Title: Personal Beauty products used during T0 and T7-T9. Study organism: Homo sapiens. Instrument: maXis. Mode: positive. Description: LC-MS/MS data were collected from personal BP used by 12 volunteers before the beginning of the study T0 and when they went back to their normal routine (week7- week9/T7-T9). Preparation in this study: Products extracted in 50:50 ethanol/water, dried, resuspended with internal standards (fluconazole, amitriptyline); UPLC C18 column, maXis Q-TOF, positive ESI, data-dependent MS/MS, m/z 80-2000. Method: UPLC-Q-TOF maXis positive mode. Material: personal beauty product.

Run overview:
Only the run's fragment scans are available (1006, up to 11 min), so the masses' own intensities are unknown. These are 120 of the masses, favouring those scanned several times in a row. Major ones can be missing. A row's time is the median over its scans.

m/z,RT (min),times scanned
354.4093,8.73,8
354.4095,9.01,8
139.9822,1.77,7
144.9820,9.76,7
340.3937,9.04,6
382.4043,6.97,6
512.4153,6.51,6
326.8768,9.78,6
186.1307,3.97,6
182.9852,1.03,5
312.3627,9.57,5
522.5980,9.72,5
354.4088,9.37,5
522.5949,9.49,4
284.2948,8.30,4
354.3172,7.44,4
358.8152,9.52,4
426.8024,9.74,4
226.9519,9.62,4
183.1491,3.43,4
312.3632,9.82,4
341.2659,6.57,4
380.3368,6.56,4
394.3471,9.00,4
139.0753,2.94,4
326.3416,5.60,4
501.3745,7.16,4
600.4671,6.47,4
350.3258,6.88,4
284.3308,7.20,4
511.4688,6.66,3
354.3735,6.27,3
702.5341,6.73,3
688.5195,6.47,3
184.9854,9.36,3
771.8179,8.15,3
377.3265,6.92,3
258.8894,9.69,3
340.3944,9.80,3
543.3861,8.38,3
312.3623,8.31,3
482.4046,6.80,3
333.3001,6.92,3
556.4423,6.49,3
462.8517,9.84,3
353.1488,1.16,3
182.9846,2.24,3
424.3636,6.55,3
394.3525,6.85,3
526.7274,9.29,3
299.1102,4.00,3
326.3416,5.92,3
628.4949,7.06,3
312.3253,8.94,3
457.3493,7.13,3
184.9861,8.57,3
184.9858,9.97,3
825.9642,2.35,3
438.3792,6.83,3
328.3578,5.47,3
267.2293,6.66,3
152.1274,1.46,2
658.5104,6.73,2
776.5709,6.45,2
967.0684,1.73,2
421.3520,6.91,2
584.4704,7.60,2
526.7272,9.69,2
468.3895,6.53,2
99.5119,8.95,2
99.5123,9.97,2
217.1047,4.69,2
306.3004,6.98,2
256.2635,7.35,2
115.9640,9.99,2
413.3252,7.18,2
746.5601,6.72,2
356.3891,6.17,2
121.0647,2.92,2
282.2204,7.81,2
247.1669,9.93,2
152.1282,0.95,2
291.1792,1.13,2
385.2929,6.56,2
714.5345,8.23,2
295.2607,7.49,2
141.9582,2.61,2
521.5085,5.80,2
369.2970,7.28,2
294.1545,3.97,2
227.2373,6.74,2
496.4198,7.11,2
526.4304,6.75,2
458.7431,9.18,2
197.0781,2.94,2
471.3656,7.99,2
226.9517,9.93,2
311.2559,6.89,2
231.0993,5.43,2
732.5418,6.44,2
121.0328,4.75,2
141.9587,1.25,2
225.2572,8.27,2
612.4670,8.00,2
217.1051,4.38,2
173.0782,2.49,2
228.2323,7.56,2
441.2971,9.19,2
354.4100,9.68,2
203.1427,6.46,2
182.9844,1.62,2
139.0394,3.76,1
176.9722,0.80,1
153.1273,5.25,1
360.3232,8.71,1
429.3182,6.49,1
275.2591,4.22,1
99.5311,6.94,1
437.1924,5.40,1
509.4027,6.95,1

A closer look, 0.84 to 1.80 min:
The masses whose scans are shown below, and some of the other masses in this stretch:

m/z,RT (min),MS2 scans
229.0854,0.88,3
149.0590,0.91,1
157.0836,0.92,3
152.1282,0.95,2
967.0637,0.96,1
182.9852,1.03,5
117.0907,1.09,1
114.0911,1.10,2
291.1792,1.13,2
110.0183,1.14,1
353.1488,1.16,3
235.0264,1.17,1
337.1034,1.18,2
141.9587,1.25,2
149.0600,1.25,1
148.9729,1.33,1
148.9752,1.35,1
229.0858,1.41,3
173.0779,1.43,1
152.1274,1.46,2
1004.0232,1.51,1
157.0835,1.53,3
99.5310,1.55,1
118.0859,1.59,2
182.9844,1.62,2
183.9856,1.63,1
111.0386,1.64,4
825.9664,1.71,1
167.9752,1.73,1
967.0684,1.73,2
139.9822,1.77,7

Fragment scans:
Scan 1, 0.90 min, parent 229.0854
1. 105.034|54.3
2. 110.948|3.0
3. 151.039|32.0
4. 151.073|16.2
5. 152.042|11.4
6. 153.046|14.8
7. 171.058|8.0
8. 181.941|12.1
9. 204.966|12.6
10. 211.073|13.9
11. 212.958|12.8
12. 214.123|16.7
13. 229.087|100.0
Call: Mass differences fit H2O to 211.073, C6H6 to 151.039. Fragment formulas: 151.039 C8H7O3+, 105.034 C7H5O+. Likely formula C14H12O3 ([M+H]+, ion C14H13O3+).

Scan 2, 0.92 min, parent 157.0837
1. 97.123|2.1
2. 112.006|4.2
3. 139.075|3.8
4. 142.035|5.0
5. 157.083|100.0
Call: Best ion formula, uncertain: C6H14NaO3+. Another ion of the same compound would help confirm this.

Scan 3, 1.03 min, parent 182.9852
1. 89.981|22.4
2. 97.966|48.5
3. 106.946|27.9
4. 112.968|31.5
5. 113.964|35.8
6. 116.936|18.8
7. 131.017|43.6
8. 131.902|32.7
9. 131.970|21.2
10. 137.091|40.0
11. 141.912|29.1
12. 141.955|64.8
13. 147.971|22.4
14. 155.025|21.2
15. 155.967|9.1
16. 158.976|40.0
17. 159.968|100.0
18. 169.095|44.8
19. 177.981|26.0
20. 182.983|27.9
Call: Likely inorganic or metal-containing ion. A better scan would help confirm this. (p = 0.78)

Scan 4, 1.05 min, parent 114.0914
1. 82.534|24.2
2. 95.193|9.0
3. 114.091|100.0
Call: Ion formula C6H12NO+; adduct and structure open. A better scan would help confirm this.

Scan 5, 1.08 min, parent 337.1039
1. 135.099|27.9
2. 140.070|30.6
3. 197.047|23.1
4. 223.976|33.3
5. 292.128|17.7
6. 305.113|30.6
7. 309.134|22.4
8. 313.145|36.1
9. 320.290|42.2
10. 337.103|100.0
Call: Best ion formula, uncertain: C18H18NaO5+. Another ion of the same compound would help confirm this. Much of the strong signal is not assigned to this ion.

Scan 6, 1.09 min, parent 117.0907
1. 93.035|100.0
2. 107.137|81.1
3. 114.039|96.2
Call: Best ion formula, uncertain: C6H13O2+. Much of the strong signal is not assigned to this ion.

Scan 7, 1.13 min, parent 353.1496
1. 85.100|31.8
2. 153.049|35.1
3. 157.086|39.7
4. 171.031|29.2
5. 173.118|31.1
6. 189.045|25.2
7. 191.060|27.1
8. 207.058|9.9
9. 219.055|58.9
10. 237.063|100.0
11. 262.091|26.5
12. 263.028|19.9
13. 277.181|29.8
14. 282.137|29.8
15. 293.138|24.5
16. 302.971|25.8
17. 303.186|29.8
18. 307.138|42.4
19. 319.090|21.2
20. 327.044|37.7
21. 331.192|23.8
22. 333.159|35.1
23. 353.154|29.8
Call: Best ion formula, uncertain: C20H21N2O4+. A better scan would help confirm this. Much of the strong signal is not assigned to this ion.

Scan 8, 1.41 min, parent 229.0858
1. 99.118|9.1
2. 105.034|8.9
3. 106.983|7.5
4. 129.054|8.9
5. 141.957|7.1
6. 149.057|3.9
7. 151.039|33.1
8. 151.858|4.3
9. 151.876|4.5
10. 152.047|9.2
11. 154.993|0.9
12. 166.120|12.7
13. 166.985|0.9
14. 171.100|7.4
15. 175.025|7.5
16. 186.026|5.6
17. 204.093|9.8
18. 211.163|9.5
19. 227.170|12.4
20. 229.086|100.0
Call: Mass differences fit C6H6 to 151.039. Assigned ions: 151.039 C8H7O3+, 105.034 C7H5O+. Likely formula C14H12O3 ([M+H]+, ion C14H13O3+).

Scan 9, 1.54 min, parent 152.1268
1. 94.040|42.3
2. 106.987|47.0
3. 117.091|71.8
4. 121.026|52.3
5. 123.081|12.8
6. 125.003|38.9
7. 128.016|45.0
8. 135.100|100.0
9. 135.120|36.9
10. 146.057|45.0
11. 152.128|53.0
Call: Mass differences fit NH3 to 135.100. Best ion formula, uncertain: C6H18NO3+. A better scan would help confirm this. Much of the strong signal is not assigned to this ion.

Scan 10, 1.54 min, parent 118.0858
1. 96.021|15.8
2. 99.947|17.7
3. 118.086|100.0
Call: Best ion formula, uncertain: C5H12NO2+. A better scan would help confirm this.

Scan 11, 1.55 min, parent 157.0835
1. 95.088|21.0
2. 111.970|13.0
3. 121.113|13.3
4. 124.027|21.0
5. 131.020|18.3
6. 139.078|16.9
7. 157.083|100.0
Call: Best ion formula, uncertain: C6H14NaO3+. Another ion of the same compound would help confirm this. Much of the strong signal is not assigned to this ion.

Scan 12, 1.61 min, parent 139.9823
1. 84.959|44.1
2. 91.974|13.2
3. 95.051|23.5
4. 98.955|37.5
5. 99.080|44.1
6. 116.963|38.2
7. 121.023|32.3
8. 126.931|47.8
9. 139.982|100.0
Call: Likely inorganic or metal-containing ion. A better scan would help confirm this. (p = 0.71)

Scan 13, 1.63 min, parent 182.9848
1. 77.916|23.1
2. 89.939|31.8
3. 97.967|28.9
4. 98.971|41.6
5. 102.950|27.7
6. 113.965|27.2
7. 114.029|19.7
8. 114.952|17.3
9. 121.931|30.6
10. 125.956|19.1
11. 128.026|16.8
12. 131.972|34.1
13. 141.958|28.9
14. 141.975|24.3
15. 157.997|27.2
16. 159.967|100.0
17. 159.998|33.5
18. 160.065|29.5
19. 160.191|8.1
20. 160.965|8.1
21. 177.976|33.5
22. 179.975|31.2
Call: Likely inorganic or metal-containing ion. A better scan would help confirm this. (p = 0.78)

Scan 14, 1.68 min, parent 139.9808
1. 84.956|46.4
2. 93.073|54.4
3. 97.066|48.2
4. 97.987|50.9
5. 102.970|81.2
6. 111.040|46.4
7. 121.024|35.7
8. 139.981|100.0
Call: Likely inorganic or metal-containing ion. A better scan would help confirm this. (p = 0.78)

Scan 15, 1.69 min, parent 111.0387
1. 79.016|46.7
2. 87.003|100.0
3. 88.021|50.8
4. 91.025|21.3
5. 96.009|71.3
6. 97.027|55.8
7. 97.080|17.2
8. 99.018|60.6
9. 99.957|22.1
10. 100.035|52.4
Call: Not annotated.

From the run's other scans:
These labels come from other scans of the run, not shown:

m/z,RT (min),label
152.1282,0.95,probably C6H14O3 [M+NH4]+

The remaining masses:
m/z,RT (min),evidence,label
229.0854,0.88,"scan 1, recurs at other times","probably C14H12O3 [M+H]+ (perhaps background, or a peak's tail)"
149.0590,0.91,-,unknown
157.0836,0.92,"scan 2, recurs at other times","tentatively C6H14NaO3+ (perhaps background, or a peak's tail)"
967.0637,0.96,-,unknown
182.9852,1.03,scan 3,probably an inorganic or metal-containing ion
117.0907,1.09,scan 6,tentatively C6H13O2+ (the spectrum may be mixed)
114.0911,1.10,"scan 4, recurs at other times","probably C6H12NO+ (perhaps background, or a peak's tail)"
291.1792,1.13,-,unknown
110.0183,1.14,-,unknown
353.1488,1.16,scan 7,tentatively C20H21N2O4+ (the spectrum may be mixed)
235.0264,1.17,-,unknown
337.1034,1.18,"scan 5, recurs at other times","tentatively C18H18NaO5+ (the spectrum may be mixed) (perhaps background, or a peak's tail)"
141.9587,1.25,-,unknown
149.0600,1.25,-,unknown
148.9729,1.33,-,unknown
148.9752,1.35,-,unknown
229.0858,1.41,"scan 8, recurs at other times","probably C14H12O3 [M+H]+ (perhaps background, or a peak's tail)"
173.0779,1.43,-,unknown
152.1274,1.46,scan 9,tentatively C6H18NO3+ (the spectrum may be mixed)
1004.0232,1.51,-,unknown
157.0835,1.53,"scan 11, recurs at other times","tentatively C6H14NaO3+ (the spectrum may be mixed) (perhaps background, or a peak's tail)"
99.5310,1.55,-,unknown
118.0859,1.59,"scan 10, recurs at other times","tentatively C5H12NO2+ (perhaps background, or a peak's tail)"
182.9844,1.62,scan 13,probably an inorganic or metal-containing ion
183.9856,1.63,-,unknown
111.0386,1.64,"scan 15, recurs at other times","unknown (perhaps background, or a peak's tail)"
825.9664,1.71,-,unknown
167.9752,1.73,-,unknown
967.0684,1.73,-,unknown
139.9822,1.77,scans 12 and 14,probably an inorganic or metal-containing ion